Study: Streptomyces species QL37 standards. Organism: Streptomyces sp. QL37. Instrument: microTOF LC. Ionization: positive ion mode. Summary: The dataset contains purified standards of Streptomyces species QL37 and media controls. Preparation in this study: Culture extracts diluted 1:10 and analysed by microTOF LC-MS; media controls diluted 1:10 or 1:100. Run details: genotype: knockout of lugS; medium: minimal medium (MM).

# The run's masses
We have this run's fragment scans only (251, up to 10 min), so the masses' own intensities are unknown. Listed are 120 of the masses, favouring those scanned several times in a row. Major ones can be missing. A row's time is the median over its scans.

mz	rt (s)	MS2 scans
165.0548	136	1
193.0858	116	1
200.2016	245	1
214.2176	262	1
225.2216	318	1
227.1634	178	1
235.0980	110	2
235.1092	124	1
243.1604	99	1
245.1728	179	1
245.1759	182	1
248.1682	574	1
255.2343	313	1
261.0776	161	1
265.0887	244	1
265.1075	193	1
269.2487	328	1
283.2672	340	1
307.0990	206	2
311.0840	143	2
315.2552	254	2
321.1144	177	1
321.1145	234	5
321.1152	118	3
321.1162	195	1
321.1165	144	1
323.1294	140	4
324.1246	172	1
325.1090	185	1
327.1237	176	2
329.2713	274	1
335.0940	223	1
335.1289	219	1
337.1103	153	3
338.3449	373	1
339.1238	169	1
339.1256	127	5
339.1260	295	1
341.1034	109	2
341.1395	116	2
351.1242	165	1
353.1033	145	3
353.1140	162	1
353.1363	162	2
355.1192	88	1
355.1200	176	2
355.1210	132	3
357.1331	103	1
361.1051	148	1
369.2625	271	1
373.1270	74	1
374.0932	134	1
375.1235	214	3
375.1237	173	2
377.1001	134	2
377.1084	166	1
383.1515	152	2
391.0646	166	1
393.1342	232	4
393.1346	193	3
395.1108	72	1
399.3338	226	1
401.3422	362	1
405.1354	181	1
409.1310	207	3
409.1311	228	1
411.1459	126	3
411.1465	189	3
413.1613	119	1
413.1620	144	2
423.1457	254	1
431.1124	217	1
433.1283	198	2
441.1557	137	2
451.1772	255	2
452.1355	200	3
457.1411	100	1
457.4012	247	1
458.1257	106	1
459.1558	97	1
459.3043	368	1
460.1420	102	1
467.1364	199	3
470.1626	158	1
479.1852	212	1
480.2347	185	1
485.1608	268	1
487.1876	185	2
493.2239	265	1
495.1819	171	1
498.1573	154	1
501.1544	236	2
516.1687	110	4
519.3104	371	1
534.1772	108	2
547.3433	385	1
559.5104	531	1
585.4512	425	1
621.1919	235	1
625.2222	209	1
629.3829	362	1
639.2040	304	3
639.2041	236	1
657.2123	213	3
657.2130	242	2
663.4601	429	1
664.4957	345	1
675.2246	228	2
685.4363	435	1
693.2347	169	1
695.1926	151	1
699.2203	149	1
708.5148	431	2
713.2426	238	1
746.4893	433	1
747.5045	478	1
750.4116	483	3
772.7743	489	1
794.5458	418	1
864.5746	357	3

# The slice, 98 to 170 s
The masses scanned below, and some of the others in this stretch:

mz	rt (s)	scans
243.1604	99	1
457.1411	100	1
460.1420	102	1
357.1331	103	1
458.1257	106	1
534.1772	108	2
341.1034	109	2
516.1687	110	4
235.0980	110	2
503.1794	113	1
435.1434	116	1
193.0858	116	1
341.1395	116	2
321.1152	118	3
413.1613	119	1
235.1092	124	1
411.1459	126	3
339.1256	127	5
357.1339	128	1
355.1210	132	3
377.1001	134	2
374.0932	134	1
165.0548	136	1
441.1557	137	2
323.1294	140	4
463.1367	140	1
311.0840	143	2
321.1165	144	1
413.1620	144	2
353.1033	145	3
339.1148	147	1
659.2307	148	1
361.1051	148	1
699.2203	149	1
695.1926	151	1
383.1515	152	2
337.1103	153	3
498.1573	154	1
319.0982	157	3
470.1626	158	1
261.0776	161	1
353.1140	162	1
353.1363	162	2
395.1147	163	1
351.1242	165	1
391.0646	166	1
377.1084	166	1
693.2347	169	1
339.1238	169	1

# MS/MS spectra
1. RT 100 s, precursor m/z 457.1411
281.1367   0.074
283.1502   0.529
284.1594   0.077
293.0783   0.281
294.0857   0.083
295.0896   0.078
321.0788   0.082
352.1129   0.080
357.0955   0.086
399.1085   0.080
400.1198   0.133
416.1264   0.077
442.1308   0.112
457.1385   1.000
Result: Ranked ion formulas (unconfirmed): C18H25N4O8S+ 0.32. Losses from the precursor: C6H10O5 to 295.0896.

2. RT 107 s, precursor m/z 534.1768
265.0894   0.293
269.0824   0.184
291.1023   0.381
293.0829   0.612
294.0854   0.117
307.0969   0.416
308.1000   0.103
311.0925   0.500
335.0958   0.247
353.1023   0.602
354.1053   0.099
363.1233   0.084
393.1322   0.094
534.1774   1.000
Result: Ranked ion formulas (unconfirmed): C29H28NO9+ 0.45; C27H29NNaO9+ 0.22.

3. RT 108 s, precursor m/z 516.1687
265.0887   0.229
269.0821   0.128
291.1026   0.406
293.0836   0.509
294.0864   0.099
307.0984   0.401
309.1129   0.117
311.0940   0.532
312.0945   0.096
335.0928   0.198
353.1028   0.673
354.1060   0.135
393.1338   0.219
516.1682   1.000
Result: Ranked ion formulas (unconfirmed): C29H26NO8+ 0.59. Top candidate: [M+H]+ of C29H25NO8. If C29H26NO8+: assigned product ions: 393.1338 C23H21O6+, 353.1028 C20H17O6+, 335.0928 C20H15O5+, 309.1129 C19H17O4+, 307.0984 C19H15O4+, 269.0821 C16H13O4+.

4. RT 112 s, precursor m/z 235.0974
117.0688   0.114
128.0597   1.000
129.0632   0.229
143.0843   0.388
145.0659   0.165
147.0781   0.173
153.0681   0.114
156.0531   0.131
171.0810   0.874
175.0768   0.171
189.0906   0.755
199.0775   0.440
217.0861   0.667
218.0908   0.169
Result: Ion C13H15O4+, likely [M+H]+ of C13H14O4; structure open.
Annotated peaks:
117.0688: C9H9+
143.0843: C11H11+ (loss of C2H4O4)
145.0659: C10H9O+ (loss of C3H6O3)
153.0681: C12H9+
171.0810: C12H11O+ (loss of CH2O2 + H2O)
175.0768: C11H11O2+ (loss of C2H4O2)
189.0906: C12H13O2+ (loss of CH2O2)
199.0775: C13H11O2+ (loss of 2 H2O)
217.0861: C13H13O3+ (loss of H2O)

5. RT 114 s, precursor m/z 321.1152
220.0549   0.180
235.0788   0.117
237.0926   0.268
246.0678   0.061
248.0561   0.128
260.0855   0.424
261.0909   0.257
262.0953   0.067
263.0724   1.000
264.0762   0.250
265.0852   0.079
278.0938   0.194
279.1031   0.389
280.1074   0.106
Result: Tentative composition C20H17O4+. Possibly formed in the source.
Annotated peaks:
237.0926: C16H13O2+ (loss of C4H4O2)
261.0909: C18H13O2+ (loss of C2H4O2)
263.0724: C17H11O3+ (loss of C3H6O)
265.0852: C17H13O3+ (loss of C3H4O)
279.1031: C18H15O3+ (loss of C2H2O)

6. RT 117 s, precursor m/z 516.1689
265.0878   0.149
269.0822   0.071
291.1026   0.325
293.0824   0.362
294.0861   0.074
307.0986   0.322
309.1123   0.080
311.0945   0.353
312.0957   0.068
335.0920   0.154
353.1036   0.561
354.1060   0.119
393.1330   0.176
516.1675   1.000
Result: Ranked ion formulas (unconfirmed): C26H30NO8S+ 0.23; C29H26NO8+ 0.10.

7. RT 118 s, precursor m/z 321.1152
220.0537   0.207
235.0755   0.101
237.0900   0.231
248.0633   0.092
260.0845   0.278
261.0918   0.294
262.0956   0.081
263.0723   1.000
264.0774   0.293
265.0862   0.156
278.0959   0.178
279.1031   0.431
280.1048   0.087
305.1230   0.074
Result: Tentative composition C20H17O4+. Possibly formed in the source.
Annotated peaks:
235.0755: C16H11O2+ (loss of C4H6O2)
237.0900: C16H13O2+ (loss of C4H4O2)
261.0918: C18H13O2+ (loss of C2H4O2)
263.0723: C17H11O3+ (loss of C3H6O)
265.0862: C17H13O3+ (loss of C3H4O)
279.1031: C18H15O3+ (loss of C2H2O)

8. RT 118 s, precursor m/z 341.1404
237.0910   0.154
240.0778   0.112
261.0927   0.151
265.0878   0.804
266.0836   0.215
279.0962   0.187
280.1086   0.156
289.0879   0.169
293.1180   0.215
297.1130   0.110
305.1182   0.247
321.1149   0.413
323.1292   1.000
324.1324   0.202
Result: Ion C20H21O5+, likely [M+H]+ of C20H20O5; structure open.
Ranked candidates for C20H20O5 [M+H]+:
Hydranthomycin, COc1cccc2c1C(O)c1ccc3c(c1C2O)C(=O)CC(C)(O)C3, p=0.26
Rubiginone L, COc1cccc2c1C(=O)c1ccc3c(c1C2O)C(O)CC(C)C3O, p=0.04
COc1cccc2c1Cc1c(O)cc3c(c1C2=O)C(O)CC(C)(O)C3, p=0.04
something else, p=0.66
Annotated peaks:
237.0910: C16H13O2+
261.0927: C18H13O2+
265.0878: C17H13O3+ (loss of C3H8O2)
289.0879: C19H13O3+
293.1180: C19H17O3+ (loss of CH4O2)
297.1130: C18H17O4+ (loss of C2H4O)
305.1182: C20H17O3+ (loss of 2 H2O)
323.1292: C20H19O4+ (loss of H2O)

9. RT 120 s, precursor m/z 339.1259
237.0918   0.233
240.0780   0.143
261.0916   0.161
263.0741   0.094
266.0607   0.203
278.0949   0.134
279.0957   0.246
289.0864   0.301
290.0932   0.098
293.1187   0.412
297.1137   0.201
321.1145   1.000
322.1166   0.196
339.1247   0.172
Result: Ion C20H19O5+, likely [M+H]+ of C20H18O5; structure open.
Ranked candidates for C20H18O5 [M+H]+:
COc1cccc2c1C1Oc3ccc4c(c3C2O1)C(=O)CC(C)(O)C4, p=0.04
12-deoxo-12-hydroxy-8-O-methyltetrangomycin, COc1cccc2c1C(=O)c1ccc3c(c1C2O)C(=O)CC(C)(O)C3, p=0.03
Donghaecyclinone A, COc1cccc2c1C1Oc3ccc4c(c3C2O1)C(=O)CC(C)C4O, p=0.03
something else, p=0.90
Annotated peaks:
237.0918: C16H13O2+
261.0916: C18H13O2+ (loss of C2H6O3)
289.0864: C19H13O3+
293.1187: C19H17O3+ (loss of CH2O2)
297.1137: C18H17O4+ (loss of C2H2O)
321.1145: C20H17O4+ (loss of H2O)
339.1247: precursor

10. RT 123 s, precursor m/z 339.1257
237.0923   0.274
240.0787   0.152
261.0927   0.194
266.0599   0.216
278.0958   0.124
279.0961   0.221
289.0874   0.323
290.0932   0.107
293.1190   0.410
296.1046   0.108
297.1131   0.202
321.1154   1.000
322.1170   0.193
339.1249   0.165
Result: Ion C20H19O5+, likely [M+H]+ of C20H18O5; structure open.
Ranked candidates for C20H18O5 [M+H]+:
COc1cccc2c1C1Oc3ccc4c(c3C2O1)C(=O)CC(C)(O)C4, p=0.04
12-deoxo-12-hydroxy-8-O-methyltetrangomycin, COc1cccc2c1C(=O)c1ccc3c(c1C2O)C(=O)CC(C)(O)C3, p=0.03
Donghaecyclinone A, COc1cccc2c1C1Oc3ccc4c(c3C2O1)C(=O)CC(C)C4O, p=0.03
something else, p=0.90
Annotated peaks:
237.0923: C16H13O2+
261.0927: C18H13O2+ (loss of C2H6O3)
289.0874: C19H13O3+
293.1190: C19H17O3+ (loss of CH2O2)
297.1131: C18H17O4+ (loss of C2H2O)
321.1154: C20H17O4+ (loss of H2O)
339.1249: precursor

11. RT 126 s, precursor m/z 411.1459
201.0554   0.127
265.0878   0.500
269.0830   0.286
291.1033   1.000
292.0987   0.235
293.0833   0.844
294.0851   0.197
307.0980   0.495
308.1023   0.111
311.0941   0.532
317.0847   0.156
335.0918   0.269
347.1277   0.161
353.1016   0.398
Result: Ion C23H23O7+, likely [M+H]+ of C23H22O7; structure open.
Annotated peaks:
201.0554: C12H9O3+
265.0878: C17H13O3+
269.0830: C16H13O4+
293.0833: C18H13O4+
307.0980: C19H15O4+
311.0941: C18H15O5+
335.0918: C20H15O5+ (loss of C3H8O2)
347.1277: C22H19O4+ (loss of CH2O2 + H2O)
353.1016: C20H17O6+ (loss of C3H6O)

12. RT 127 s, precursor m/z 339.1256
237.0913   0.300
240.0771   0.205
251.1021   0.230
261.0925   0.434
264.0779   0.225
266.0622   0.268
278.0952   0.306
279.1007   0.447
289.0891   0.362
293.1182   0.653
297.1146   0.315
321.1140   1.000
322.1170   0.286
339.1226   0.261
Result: Ion C20H19O5+, likely [M+H]+ of C20H18O5; structure open.
Ranked candidates for C20H18O5 [M+H]+:
COc1cccc2c1C1Oc3ccc4c(c3C2O1)C(=O)CC(C)(O)C4, p=0.04
12-deoxo-12-hydroxy-8-O-methyltetrangomycin, COc1cccc2c1C(=O)c1ccc3c(c1C2O)C(=O)CC(C)(O)C3, p=0.03
Donghaecyclinone A, COc1cccc2c1C1Oc3ccc4c(c3C2O1)C(=O)CC(C)C4O, p=0.03
something else, p=0.90
Annotated peaks:
237.0913: C16H13O2+
261.0925: C18H13O2+ (loss of C2H6O3)
279.1007: C18H15O3+ (loss of C2H4O2)
289.0891: C19H13O3+
293.1182: C19H17O3+ (loss of CH2O2)
297.1146: C18H17O4+ (loss of C2H2O)
321.1140: C20H17O4+ (loss of H2O)
339.1226: precursor

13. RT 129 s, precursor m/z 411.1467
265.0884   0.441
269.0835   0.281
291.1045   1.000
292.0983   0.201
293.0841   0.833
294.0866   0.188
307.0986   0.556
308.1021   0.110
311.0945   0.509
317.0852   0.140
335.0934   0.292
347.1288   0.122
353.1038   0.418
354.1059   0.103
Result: Ion C23H23O7+, likely [M+H]+ of C23H22O7; structure open.
Annotated peaks:
265.0884: C17H13O3+
269.0835: C16H13O4+
293.0841: C18H13O4+
307.0986: C19H15O4+
311.0945: C18H15O5+
335.0934: C20H15O5+ (loss of C3H8O2)
347.1288: C22H19O4+ (loss of CH2O2 + H2O)
353.1038: C20H17O6+ (loss of C3H6O)

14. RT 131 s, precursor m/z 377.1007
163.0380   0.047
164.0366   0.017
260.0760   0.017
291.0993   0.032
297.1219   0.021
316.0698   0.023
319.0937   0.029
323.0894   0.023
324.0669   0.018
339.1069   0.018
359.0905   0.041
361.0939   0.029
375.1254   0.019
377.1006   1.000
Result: Ion formula C20H18NaO6+; adduct and structure open. This ion alone may not settle the call.

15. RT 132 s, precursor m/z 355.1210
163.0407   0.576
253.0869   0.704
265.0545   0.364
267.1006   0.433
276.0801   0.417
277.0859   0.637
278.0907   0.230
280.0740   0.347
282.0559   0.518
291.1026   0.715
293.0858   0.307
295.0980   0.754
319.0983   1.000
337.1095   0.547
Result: Ion C20H19O6+, likely [M+H]+ of C20H18O6; structure open.
Annotated peaks:
163.0407: C9H7O3+
253.0869: C16H13O3+
267.1006: C17H15O3+ (loss of C3H4O3)
277.0859: C18H13O3+ (loss of C2H6O3)
295.0980: C18H15O4+ (loss of C2H4O2)
319.0983: C20H15O4+ (loss of 2 H2O)
337.1095: C20H17O5+ (loss of H2O)

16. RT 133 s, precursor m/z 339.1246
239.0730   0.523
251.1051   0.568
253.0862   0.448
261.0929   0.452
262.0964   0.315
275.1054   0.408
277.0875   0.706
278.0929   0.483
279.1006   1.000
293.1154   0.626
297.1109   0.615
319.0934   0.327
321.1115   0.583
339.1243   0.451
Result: Ion formula C20H19O5+; adduct and structure open.
Annotated peaks:
239.0730: C15H11O3+
251.1051: C17H15O2+ (loss of C3H4O3)
253.0862: C16H13O3+ (loss of C4H6O2)
261.0929: C18H13O2+ (loss of C2H6O3)
275.1054: C19H15O2+ (loss of CH2O2 + H2O)
277.0875: C18H13O3+ (loss of C2H6O2)
279.1006: C18H15O3+ (loss of C2H4O2)
293.1154: C19H17O3+ (loss of CH2O2)
297.1109: C18H17O4+ (loss of C2H2O)
321.1115: C20H17O4+ (loss of H2O)
339.1243: precursor

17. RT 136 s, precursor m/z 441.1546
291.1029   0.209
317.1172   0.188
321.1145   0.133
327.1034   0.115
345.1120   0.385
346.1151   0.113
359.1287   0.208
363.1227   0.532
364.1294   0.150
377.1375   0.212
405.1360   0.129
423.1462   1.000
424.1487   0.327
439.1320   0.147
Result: Ranked ion formulas (unconfirmed): C22H26NaO8+ 0.74. Top candidate: [M+Na]+ of C22H26O8. If C22H26NaO8+: peaks explained: 423.1462 C22H24NaO7+, 377.1375 C21H22NaO5+, 321.1145 C20H17O4+. Losses from the precursor: CH2O2 + H2O to 377.1375.

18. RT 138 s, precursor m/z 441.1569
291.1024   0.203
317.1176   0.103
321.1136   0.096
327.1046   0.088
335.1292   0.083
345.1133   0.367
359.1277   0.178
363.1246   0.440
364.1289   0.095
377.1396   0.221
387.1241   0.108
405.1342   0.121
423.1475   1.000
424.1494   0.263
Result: Ranked ion formulas (unconfirmed): C24H25O8+ 0.70; C25H21N4O4+ 0.16. If C24H25O8+: assigned ions: 423.1475 C24H23O7+, 405.1342 C24H21O6+, 387.1241 C24H19O5+, 377.1396 C23H21O5+, 363.1246 C22H19O5+, 359.1277 C23H19O4+, 345.1133 C22H17O4+, 335.1292 C21H19O4+, 321.1136 C20H17O4+, 317.1176 C21H17O3+. Losses from the precursor: H2O to 423.1475, 2 H2O to 405.1342, 3 H2O to 387.1241, CH2O2 + H2O to 377.1396.

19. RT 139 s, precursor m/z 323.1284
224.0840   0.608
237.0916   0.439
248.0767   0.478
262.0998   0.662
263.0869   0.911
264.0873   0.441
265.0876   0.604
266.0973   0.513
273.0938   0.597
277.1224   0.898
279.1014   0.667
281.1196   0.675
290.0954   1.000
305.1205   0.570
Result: Ion C20H19O4+, likely [M+H]+ of C20H18O4; structure open.
Annotated peaks:
237.0916: C16H13O2+ (loss of C4H6O2)
265.0876: C17H13O3+ (loss of C3H6O)
273.0938: C19H13O2+
277.1224: C19H17O2+ (loss of CH2O2)
279.1014: C18H15O3+ (loss of C2H4O)
281.1196: C18H17O3+ (loss of C2H2O)
305.1205: C20H17O3+ (loss of H2O)

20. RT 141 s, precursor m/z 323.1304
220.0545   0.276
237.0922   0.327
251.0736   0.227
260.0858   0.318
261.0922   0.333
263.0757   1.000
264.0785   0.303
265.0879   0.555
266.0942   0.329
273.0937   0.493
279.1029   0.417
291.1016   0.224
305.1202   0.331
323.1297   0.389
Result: Ion formula C20H19O4+; adduct and structure open.
Annotated peaks:
237.0922: C16H13O2+ (loss of C4H6O2)
261.0922: C18H13O2+ (loss of C2H6O2)
265.0879: C17H13O3+ (loss of C3H6O)
273.0937: C19H13O2+
279.1029: C18H15O3+ (loss of C2H4O)
305.1202: C20H17O3+ (loss of H2O)
323.1297: precursor

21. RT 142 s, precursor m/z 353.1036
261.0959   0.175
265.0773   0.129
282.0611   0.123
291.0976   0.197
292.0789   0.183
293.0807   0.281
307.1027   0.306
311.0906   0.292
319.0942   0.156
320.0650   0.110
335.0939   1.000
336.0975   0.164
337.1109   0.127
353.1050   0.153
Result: Ion C20H17O6+, likely [M+H]+ of C20H16O6; structure open.
Annotated peaks:
293.0807: C18H13O4+ (loss of C2H4O2)
311.0906: C18H15O5+ (loss of C2H2O)
335.0939: C20H15O5+ (loss of H2O)
353.1050: precursor

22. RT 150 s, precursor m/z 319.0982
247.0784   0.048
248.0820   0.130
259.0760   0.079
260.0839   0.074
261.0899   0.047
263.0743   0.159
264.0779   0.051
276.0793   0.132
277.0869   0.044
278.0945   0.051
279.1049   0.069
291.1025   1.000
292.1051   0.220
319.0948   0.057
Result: Ion formula C20H15O4+; adduct and structure open.
Annotated peaks:
259.0760: C18H11O2+ (loss of C2H4O2)
261.0899: C18H13O2+ (loss of C2H2O2)
277.0869: C18H13O3+ (loss of C2H2O)
319.0948: precursor

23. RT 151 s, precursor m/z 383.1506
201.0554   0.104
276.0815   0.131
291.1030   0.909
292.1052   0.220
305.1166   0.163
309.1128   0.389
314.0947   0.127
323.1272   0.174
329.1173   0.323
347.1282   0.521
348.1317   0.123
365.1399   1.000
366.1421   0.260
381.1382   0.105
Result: Ion C22H23O6+, likely [M+H]+ of C22H22O6; structure open.
Annotated peaks:
201.0554: C12H9O3+
305.1166: C20H17O3+ (loss of C2H6O3)
309.1128: C19H17O4+ (loss of C3H6O2)
323.1272: C20H19O4+ (loss of C2H4O2)
329.1173: C22H17O3+ (loss of 3 H2O)
347.1282: C22H19O4+ (loss of 2 H2O)
365.1399: C22H21O5+ (loss of H2O)

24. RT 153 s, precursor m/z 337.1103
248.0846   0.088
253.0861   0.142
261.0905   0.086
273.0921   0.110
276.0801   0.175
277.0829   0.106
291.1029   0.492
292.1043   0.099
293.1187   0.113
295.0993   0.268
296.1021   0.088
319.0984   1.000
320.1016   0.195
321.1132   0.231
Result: Formula C20H16O5, ion [M+H]+. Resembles 3-hydroxy-8-methoxy-3-methyl-2,4-dihydrobenzo[a]anthracene-1,7,12-trione (O=C1c2ccc3c(c2C(=O)c2cccc(OC)c21)C(=O)CC(C)(O)C3) but not peak for peak; possibly an isomer. Class: Angucyclines.
Annotated peaks:
253.0861: C16H13O3+ (loss of C4H4O2)
261.0905: C18H13O2+ (loss of C2H4O3)
273.0921: C19H13O2+ (loss of CH2O2 + H2O)
277.0829: C18H13O3+ (loss of C2H4O2)
293.1187: C19H17O3+ (loss of CO2)
295.0993: C18H15O4+ (loss of C2H2O)
319.0984: C20H15O4+ (loss of H2O)

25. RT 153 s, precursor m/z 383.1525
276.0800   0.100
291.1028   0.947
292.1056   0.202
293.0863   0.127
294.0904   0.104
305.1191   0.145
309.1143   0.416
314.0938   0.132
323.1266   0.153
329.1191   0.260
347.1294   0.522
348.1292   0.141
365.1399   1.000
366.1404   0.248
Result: Ion C22H23O6+, likely [M+H]+ of C22H22O6; structure open.
Annotated peaks:
305.1191: C20H17O3+ (loss of C2H6O3)
309.1143: C19H17O4+ (loss of C3H6O2)
323.1266: C20H19O4+ (loss of C2H4O2)
329.1191: C22H17O3+ (loss of 3 H2O)
347.1294: C22H19O4+ (loss of 2 H2O)
365.1399: C22H21O5+ (loss of H2O)

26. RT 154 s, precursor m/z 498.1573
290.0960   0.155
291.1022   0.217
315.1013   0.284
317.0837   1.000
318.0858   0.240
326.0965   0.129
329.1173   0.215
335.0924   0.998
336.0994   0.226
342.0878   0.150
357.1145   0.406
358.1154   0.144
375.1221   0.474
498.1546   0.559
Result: Probably not a sample metabolite as such: iron adduct ion, FeC17H34N2O11+.

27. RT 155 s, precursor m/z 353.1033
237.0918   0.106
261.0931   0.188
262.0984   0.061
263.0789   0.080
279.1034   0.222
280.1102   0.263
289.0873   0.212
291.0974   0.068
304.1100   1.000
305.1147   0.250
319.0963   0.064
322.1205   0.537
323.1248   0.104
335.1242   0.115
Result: Ion formula C20H17O6+; adduct and structure open. This scan alone may not settle the call.

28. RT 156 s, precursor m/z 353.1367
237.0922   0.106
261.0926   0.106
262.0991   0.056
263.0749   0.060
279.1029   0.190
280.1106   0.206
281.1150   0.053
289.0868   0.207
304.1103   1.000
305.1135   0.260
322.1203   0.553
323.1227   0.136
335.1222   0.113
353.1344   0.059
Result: Tentative composition C21H21O5+.
Annotated peaks:
237.0922: C16H13O2+
261.0926: C18H13O2+ (loss of C3H8O3)
279.1029: C18H15O3+ (loss of C3H6O2)
289.0868: C19H13O3+
353.1344: precursor

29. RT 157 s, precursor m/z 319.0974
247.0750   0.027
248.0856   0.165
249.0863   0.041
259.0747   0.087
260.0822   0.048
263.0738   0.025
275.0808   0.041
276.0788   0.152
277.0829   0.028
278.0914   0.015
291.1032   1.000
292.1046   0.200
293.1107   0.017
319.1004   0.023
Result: Ion formula C20H15O4+; adduct and structure open.
Annotated peaks:
259.0747: C18H11O2+ (loss of C2H4O2)

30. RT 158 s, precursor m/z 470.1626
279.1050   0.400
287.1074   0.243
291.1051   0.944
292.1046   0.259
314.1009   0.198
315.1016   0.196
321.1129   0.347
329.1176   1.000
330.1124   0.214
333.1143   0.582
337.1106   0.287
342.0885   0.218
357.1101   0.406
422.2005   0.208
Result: Ranked ion formulas (unconfirmed): C28H24NO6+ 0.29.

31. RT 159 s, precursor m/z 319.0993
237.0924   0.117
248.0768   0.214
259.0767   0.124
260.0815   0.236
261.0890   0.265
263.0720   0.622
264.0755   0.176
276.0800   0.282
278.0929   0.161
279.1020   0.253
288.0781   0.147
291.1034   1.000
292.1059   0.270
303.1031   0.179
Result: Ion formula C20H15O4+; adduct and structure open.
Annotated peaks:
237.0924: C16H13O2+ (loss of C4H2O2)
259.0767: C18H11O2+ (loss of C2H4O2)
261.0890: C18H13O2+ (loss of C2H2O2)
263.0720: C17H11O3+ (loss of C3H4O)

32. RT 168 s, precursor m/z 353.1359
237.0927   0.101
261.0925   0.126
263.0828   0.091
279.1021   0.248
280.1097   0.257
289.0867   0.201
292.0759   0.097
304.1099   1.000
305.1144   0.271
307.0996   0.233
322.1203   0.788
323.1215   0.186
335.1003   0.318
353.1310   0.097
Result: Tentative composition C21H21O5+.
Annotated peaks:
237.0927: C16H13O2+
261.0925: C18H13O2+ (loss of C3H8O3)
263.0828: C21H11+
279.1021: C18H15O3+ (loss of C3H6O2)
289.0867: C19H13O3+
307.0996: C19H15O4+ (loss of C2H6O)

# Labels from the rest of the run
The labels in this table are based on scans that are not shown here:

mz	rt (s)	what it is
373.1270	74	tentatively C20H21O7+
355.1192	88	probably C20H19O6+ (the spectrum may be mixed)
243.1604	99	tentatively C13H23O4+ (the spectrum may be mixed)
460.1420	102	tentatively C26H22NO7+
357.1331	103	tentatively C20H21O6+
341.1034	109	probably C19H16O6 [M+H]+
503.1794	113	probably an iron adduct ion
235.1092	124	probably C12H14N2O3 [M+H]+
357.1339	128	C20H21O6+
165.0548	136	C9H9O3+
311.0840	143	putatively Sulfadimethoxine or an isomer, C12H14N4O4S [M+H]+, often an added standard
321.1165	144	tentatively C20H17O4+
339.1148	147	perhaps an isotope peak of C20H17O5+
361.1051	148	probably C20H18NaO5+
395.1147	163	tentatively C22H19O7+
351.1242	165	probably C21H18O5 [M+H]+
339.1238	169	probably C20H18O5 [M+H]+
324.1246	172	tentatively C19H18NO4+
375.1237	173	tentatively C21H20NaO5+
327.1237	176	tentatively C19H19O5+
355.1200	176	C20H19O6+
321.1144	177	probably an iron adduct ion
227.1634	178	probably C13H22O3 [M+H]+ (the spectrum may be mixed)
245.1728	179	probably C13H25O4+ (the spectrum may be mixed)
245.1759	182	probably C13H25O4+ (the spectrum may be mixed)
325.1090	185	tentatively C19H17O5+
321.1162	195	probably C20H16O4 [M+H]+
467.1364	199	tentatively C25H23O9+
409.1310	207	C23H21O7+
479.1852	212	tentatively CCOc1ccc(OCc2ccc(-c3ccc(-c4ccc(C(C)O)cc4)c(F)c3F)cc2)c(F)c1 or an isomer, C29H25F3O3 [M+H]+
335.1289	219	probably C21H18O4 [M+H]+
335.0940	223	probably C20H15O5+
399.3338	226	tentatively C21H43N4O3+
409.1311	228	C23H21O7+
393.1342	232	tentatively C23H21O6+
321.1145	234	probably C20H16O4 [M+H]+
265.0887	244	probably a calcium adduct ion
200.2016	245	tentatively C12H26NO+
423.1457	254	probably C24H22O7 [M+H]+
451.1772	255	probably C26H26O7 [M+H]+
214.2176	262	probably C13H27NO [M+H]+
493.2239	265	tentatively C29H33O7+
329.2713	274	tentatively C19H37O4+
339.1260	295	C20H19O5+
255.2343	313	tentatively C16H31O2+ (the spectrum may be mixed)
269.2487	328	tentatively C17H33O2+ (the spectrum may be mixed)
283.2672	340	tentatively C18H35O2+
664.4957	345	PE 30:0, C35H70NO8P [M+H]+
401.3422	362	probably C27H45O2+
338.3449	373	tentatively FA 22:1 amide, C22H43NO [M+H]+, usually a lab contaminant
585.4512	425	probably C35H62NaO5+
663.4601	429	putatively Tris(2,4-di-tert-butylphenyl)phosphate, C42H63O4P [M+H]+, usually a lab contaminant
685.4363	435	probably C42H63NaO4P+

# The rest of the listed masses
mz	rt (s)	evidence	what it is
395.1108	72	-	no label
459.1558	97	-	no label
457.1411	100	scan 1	no label
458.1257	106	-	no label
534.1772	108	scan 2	no label
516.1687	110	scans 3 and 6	no label
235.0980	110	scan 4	probably C13H14O4 [M+H]+
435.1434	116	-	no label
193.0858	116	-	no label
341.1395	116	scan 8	probably C20H20O5 [M+H]+
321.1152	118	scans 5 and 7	tentatively C20H17O4+
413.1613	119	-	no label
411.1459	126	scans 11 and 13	probably C23H22O7 [M+H]+
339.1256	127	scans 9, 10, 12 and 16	probably C20H18O5 [M+H]+
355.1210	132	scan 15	probably C20H18O6 [M+H]+
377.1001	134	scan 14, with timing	probably [M+Na]+ of the molecule that gives 355.1210 (C20H18O6)
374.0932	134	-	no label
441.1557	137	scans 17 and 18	no label
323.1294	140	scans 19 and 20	probably C20H18O4 [M+H]+
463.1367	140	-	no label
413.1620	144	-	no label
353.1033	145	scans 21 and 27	probably C20H16O6 [M+H]+
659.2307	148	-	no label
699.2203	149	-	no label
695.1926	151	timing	probably [2M+Na]+ of the molecule that gives 337.1103 (C20H16O5)
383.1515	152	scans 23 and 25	probably C22H22O6 [M+H]+
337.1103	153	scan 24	tentatively 3-hydroxy-8-methoxy-3-methyl-2,4-dihydrobenzo[a]anthracene-1,7,12-trione or an isomer, C20H16O5 [M+H]+
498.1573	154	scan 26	probably an iron adduct ion
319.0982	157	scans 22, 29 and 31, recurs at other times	C20H15O4+ (perhaps background, or a peak's tail)
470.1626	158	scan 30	no label
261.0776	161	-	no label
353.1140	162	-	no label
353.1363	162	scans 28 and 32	tentatively C21H21O5+
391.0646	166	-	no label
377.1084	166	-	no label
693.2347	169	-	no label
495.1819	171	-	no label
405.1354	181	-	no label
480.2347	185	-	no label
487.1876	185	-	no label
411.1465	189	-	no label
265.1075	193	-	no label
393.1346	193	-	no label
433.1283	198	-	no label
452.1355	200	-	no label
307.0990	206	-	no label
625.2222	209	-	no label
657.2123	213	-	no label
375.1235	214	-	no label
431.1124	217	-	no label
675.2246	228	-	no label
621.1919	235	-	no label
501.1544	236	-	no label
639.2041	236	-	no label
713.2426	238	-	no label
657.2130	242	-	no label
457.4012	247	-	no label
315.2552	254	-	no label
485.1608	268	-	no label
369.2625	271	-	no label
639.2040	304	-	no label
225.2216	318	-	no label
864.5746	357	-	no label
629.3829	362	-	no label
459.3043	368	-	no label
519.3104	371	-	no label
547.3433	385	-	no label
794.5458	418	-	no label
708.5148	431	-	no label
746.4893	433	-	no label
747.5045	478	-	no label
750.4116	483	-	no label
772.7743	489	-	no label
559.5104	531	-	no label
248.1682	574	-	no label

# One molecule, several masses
- At 132 s, 2 masses probably come from one molecule, C20H18O6: 355.1210 [M+H]+ and 377.1001 [M+Na]+.
- At 153 s, 2 masses probably come from one molecule, tentatively 3-hydroxy-8-methoxy-3-methyl-2,4-dihydrobenzo[a]anthracene-1,7,12-trione or an isomer (C20H16O5): 337.1103 [M+H]+ and 695.1926 [2M+Na]+.